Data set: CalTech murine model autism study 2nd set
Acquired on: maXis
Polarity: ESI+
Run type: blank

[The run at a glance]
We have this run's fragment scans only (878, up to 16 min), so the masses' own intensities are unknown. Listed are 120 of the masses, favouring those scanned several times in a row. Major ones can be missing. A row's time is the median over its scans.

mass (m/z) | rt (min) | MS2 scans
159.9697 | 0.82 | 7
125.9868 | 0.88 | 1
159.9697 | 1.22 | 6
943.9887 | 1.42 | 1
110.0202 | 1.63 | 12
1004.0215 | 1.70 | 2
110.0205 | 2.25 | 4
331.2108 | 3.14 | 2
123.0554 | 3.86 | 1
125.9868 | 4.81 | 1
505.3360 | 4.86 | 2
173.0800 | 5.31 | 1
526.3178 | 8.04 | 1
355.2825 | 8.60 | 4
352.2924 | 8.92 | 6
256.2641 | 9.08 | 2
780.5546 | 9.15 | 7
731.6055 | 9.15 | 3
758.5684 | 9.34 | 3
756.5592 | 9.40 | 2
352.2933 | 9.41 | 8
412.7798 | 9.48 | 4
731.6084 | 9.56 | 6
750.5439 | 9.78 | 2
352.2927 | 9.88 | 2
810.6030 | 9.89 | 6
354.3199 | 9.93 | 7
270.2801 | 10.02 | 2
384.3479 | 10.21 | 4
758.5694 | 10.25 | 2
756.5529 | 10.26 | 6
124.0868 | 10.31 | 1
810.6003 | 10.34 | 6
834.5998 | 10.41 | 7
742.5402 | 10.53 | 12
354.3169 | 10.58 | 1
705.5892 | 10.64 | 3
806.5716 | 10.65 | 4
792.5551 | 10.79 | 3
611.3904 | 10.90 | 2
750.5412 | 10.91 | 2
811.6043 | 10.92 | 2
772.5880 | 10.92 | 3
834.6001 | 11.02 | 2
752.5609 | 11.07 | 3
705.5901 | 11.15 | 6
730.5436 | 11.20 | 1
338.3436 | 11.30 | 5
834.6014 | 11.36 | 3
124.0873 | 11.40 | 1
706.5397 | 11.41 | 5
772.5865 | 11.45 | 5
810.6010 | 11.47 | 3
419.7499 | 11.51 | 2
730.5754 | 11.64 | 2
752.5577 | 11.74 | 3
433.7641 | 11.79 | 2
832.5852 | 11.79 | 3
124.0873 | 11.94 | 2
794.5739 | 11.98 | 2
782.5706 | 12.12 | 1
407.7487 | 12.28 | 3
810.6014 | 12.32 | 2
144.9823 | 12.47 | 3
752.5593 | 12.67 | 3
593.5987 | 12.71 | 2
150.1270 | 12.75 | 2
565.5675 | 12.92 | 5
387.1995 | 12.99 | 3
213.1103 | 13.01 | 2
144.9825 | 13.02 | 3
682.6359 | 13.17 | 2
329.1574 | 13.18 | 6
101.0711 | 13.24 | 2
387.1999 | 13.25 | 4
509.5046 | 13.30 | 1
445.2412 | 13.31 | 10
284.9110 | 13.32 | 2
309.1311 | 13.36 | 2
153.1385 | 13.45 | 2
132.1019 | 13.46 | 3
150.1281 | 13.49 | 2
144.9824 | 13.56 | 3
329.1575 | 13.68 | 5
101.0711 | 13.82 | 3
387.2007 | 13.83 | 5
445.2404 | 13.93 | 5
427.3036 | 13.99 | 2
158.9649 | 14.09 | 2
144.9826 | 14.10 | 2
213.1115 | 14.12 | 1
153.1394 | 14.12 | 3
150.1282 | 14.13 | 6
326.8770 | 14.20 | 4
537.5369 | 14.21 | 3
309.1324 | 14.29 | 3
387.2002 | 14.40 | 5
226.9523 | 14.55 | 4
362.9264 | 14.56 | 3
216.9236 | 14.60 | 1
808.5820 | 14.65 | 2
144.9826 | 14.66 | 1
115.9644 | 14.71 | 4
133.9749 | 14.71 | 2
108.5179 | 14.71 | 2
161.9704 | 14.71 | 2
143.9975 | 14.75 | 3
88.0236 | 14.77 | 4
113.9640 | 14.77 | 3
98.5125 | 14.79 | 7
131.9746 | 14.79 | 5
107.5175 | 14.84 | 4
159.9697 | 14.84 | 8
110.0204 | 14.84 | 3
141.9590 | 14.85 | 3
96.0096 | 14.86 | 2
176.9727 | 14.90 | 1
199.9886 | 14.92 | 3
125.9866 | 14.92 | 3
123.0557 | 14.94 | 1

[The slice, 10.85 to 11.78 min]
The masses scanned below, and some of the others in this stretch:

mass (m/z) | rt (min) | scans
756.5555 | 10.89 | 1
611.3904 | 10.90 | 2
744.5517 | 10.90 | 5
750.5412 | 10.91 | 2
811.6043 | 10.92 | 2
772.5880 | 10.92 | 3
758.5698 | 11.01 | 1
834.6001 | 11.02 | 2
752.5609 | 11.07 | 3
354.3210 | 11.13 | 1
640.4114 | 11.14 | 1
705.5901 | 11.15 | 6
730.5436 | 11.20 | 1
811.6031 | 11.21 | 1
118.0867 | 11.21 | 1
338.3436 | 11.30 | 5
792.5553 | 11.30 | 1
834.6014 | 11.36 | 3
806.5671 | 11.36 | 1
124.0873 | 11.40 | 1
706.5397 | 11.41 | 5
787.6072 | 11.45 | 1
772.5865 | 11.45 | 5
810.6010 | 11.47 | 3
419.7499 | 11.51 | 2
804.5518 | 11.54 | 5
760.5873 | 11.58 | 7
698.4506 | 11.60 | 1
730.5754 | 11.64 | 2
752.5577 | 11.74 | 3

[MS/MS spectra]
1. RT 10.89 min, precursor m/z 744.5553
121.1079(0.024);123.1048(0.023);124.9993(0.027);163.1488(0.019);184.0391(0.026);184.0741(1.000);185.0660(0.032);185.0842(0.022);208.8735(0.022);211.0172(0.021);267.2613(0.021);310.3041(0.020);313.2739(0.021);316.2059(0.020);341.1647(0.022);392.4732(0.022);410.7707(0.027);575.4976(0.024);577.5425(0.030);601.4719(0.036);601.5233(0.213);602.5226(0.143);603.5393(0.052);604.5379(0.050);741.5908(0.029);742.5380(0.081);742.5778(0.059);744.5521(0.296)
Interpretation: Composition C41H79NO8P+; not identified further. Confidence 0.99.
Peak assignments: 744.5521: C41H79NO8P+ (precursor); 603.5393: C39H71O4+ loss of C2H8NO4P; 601.5233: C39H69O4+; 184.0741: C5H15NO4P+

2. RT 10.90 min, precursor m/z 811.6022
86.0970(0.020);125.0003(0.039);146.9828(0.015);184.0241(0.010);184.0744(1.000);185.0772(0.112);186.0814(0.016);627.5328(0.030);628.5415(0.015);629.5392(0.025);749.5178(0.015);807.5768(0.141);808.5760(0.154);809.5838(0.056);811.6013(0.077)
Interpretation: Probably PC 38:4, C46H84NO8P, as [M+H]+. What was isolated is the M+1 isotope of that ion. Confidence 0.80.

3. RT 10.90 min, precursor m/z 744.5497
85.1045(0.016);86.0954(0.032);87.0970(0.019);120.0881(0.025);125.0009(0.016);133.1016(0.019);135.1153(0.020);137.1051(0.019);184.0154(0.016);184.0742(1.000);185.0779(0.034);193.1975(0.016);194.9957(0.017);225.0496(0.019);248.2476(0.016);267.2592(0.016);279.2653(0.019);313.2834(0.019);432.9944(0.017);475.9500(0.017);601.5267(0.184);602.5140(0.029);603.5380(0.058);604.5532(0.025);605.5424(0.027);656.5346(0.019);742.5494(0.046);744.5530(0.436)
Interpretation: Composition C41H79NO8P+; not identified further. Confidence 0.99. Likely class: Glycerophospholipids.
Peak assignments: 744.5530: C41H79NO8P+ (precursor); 603.5380: C39H71O4+ loss of C2H8NO4P; 184.0742: C5H15NO4P+

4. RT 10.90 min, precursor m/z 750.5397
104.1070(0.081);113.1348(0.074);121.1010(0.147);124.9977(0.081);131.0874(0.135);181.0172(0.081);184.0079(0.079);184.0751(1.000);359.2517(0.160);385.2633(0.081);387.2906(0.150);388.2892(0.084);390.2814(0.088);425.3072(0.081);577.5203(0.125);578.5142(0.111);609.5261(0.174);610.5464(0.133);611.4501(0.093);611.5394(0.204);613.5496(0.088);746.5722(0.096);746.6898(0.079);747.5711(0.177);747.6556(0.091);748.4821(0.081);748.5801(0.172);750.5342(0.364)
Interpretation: Ion formula probably C43H77NO7P+. Confidence 0.58.
Peak assignments: 611.5394: C41H71O3+ loss of C2H6NO4P; 609.5261: C41H69O3+ loss of C2H8NO4P; 578.5142: C36H68NO4+ loss of C7H9O3P; 577.5203: C37H69O4+ loss of C6H8NO3P; 425.3072: C28H41O3+; 390.2814: C27H36NO+; 387.2906: C25H39O3+; 121.1010: C9H13+; 104.1070: C5H14NO+

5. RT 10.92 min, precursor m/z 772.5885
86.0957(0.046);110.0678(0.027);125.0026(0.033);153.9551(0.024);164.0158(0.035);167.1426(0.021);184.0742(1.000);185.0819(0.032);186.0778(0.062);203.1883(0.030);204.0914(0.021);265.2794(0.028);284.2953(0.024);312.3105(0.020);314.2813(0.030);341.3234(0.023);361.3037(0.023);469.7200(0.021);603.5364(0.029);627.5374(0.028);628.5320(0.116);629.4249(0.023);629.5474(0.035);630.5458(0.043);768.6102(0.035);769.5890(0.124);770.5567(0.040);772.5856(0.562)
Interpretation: Composition C43H83NO8P+; not identified further. Confidence 0.97.
Peak assignments: 772.5856: C43H83NO8P+ (precursor); 630.5458: C40H72NO4+; 628.5320: C40H70NO4+; 184.0742: C5H15NO4P+; 86.0957: C5H12N+

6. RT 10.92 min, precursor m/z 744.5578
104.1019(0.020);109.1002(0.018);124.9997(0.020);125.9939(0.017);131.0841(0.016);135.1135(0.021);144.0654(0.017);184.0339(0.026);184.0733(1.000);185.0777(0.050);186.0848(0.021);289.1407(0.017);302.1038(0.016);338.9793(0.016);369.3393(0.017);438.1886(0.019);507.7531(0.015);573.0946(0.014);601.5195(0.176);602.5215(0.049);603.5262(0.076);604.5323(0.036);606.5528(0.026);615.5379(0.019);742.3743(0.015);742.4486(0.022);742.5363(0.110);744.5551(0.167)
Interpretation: Composition C41H79NO8P+; not identified further. Confidence 0.99.
Peak assignments: 744.5551: C41H79NO8P+ (precursor); 601.5195: C39H69O4+; 184.0733: C5H15NO4P+

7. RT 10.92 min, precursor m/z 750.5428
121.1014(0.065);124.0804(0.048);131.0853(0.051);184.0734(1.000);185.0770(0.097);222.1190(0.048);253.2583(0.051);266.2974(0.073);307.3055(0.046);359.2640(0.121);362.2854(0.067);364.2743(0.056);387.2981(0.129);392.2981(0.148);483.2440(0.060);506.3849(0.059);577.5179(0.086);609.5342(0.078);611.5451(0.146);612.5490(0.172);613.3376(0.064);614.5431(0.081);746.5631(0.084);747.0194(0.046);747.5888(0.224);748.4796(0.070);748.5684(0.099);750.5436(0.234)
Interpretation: Ion formula probably C43H77NO7P+. Confidence 0.74. Likely class: Glycerophospholipids.
Peak assignments: 750.5436: C43H77NO7P+ (precursor); 611.5451: C41H71O3+ loss of C2H6NO4P; 577.5179: C37H69O4+ loss of C6H8NO3P; 392.2981: C27H38NO+; 359.2640: C26H33N+•; 184.0734: C5H15NO4P+; 131.0853: C10H11+; 121.1014: C9H13+

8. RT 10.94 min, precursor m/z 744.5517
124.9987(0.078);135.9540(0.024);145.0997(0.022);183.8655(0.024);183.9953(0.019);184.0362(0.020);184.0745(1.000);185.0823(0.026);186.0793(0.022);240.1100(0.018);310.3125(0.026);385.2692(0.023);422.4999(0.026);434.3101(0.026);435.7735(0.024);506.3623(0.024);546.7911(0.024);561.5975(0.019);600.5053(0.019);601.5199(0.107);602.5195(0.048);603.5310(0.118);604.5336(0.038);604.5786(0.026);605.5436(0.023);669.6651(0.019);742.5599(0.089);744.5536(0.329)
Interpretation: Composition C41H79NO8P+; not identified further. Confidence 0.99.
Peak assignments: 744.5536: C41H79NO8P+ (precursor); 601.5199: C39H69O4+; 184.0745: C5H15NO4P+

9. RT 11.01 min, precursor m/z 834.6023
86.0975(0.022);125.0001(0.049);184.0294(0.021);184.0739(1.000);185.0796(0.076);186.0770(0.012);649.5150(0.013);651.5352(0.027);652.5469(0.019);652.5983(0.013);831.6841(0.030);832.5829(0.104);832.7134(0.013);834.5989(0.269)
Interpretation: [M+H]+ of PC 40:6, C48H84NO8P (rule-based lipid annotation).
Peak assignments: 834.5989: C48H85NO8P+ (precursor); 184.0739: C5H15NO4P+; 125.0001: C2H6O4P+

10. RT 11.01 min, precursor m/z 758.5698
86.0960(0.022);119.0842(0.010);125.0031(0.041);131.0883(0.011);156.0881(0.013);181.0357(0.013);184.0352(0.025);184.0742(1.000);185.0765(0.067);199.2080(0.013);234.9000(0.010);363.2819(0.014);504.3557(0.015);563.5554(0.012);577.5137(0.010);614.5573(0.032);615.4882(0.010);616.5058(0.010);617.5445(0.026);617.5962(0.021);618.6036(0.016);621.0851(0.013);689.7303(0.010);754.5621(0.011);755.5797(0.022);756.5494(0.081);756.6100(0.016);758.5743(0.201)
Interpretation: Fragments are those of a phosphatidylcholine. Mass fits PC 34:2, C42H80NO8P, as [M+H]+. Sum composition; the individual chains are not resolved.
Peak assignments: 758.5743: C42H81NO8P+ (precursor); 184.0742: C5H15NO4P+

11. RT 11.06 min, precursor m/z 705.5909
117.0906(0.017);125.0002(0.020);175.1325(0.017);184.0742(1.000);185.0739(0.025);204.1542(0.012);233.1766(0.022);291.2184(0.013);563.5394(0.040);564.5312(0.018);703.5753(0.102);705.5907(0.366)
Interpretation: Level 3: SM 34:0;O2 | C39H81N2O6P | [M+H]+. Sum composition; the individual chains are not resolved.
Peak assignments: 705.5907: C39H82N2O6P+ (precursor); 184.0742: C5H15NO4P+

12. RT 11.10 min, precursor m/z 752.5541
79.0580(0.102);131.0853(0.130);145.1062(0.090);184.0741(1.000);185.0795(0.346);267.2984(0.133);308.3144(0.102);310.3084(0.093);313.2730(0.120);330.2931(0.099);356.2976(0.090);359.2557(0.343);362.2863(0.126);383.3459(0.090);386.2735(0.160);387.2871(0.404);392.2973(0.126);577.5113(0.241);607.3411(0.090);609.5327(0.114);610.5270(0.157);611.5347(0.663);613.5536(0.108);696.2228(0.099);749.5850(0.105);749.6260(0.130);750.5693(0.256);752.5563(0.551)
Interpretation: Ion formula probably C43H79NO7P+. A better scan would help confirm this. Confidence 0.73.
Peak assignments: 752.5563: C43H79NO7P+ (precursor); 613.5536: C41H73O3+ loss of C2H6NO4P; 392.2973: C27H38NO+; 387.2871: C25H39O3+; 362.2863: C26H36N+; 356.2976: C24H38NO+; 313.2730: C19H37O3+; 184.0741: C5H15NO4P+; 131.0853: C10H11+

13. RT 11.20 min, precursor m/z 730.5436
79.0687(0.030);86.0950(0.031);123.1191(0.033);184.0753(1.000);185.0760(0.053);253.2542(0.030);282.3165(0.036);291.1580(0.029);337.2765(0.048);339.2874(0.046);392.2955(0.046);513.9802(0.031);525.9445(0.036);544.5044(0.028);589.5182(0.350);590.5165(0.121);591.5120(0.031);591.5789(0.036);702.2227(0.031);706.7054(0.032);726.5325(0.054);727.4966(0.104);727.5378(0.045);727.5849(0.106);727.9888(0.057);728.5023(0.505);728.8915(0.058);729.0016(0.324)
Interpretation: Ion formula probably C40H77NO8P+. Confidence 0.58.
Peak assignments: 590.5165: C37H68NO4+ loss of C3H9O4P; 589.5182: C38H69O4+ loss of C2H8NO4P; 339.2874: C21H39O3+; 184.0753: C12H10NO+

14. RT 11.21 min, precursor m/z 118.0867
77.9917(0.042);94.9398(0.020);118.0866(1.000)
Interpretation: Ion formula probably C5H12NO2+. A better scan would help confirm this.

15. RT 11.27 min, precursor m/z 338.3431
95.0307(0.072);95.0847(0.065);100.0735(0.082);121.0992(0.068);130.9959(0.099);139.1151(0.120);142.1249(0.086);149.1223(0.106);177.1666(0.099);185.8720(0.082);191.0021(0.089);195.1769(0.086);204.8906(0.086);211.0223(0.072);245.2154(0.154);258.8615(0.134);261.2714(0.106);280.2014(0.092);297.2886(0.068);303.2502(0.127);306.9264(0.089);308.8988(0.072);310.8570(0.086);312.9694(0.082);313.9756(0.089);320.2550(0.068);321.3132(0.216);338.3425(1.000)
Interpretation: Ion formula probably C22H44NO+.

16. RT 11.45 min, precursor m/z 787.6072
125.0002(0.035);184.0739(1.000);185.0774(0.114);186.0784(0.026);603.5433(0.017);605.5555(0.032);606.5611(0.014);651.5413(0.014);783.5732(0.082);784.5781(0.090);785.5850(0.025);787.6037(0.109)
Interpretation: Composition C44H85NO8P+; not identified further. Confidence 0.91. Likely class: Glycerophospholipids. What was isolated is the M+1 isotope of that ion.

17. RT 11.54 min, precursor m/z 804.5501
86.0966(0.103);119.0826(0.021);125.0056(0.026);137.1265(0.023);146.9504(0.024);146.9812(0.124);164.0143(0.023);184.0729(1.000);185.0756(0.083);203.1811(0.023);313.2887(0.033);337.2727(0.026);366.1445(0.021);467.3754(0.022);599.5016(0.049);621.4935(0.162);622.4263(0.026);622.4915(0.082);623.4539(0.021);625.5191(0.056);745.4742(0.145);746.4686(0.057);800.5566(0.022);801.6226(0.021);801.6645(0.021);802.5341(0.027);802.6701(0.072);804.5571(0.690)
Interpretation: Probably PC 38:7, C46H78NO8P, as [M+H]+. Confidence 0.90.
Peak assignments: 804.5571: C46H79NO8P+ (precursor); 599.5016: C39H67O4+; 184.0729: C5H15NO4P+; 86.0966: C5H12N+

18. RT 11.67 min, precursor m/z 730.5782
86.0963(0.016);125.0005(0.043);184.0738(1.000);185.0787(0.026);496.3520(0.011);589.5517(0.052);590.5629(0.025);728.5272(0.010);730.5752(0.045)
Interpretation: Composition C41H81NO7P+; not identified further. Confidence 0.99.
Peak assignments: 730.5752: C41H81NO7P+ (precursor); 184.0738: C5H15NO4P+; 125.0005: C2H6O4P+

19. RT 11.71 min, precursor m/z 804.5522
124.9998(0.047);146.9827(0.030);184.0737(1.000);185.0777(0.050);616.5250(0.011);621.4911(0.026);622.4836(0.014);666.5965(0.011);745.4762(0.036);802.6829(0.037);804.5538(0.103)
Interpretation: Lipid PC 38:7 (C46H78NO8P, [M+H]+); chains and positions are not fixed. Confidence 0.94.
Peak assignments: 804.5538: C46H79NO8P+ (precursor); 184.0737: C5H15NO4P+; 124.9998: C2H6O4P+

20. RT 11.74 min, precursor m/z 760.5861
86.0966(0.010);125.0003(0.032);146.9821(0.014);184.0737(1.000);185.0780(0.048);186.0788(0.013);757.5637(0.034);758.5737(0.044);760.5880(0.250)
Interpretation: Lipid: PC 34:1 (C42H82NO8P, [M+H]+). Only the total of carbons and double bonds is known.
Peak assignments: 760.5880: C42H83NO8P+ (precursor); 184.0737: C5H15NO4P+

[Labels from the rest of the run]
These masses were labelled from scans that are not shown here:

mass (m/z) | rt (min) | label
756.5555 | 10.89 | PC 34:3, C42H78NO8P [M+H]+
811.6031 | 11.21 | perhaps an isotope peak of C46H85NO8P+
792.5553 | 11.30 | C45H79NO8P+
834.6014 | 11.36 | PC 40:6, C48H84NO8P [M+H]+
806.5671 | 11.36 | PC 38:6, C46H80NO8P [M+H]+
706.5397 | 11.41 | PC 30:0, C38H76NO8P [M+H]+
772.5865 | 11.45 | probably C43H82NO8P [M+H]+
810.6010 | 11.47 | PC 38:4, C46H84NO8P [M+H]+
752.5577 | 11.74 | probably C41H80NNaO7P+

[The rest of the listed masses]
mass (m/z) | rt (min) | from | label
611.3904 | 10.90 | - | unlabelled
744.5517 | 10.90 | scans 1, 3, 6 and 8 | C41H79NO8P+
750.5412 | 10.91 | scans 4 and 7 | tentatively C43H77NO7P+
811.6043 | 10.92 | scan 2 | perhaps an isotope peak of C46H85NO8P+
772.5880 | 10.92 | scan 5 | C43H83NO8P+
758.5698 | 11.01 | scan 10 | PC 34:2, C42H80NO8P [M+H]+
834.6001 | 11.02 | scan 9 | PC 40:6, C48H84NO8P [M+H]+
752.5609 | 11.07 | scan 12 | tentatively C43H79NO7P+
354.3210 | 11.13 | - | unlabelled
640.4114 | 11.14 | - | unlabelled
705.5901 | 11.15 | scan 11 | SM 34:0;O2, C39H81N2O6P [M+H]+
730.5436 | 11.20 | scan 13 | tentatively C40H77NO8P+
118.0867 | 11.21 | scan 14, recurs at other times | tentatively C5H12NO2+ (perhaps background, or a peak's tail)
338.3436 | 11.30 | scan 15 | tentatively C22H44NO+
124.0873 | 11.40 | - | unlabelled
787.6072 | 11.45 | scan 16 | perhaps an isotope peak of C44H85NO8P+
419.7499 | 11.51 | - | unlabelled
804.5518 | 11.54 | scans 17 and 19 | likely PC 38:7, C46H78NO8P [M+H]+
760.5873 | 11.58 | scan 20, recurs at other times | PC 34:1, C42H82NO8P [M+H]+ (perhaps background, or a peak's tail)
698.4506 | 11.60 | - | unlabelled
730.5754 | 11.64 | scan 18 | C41H81NO7P+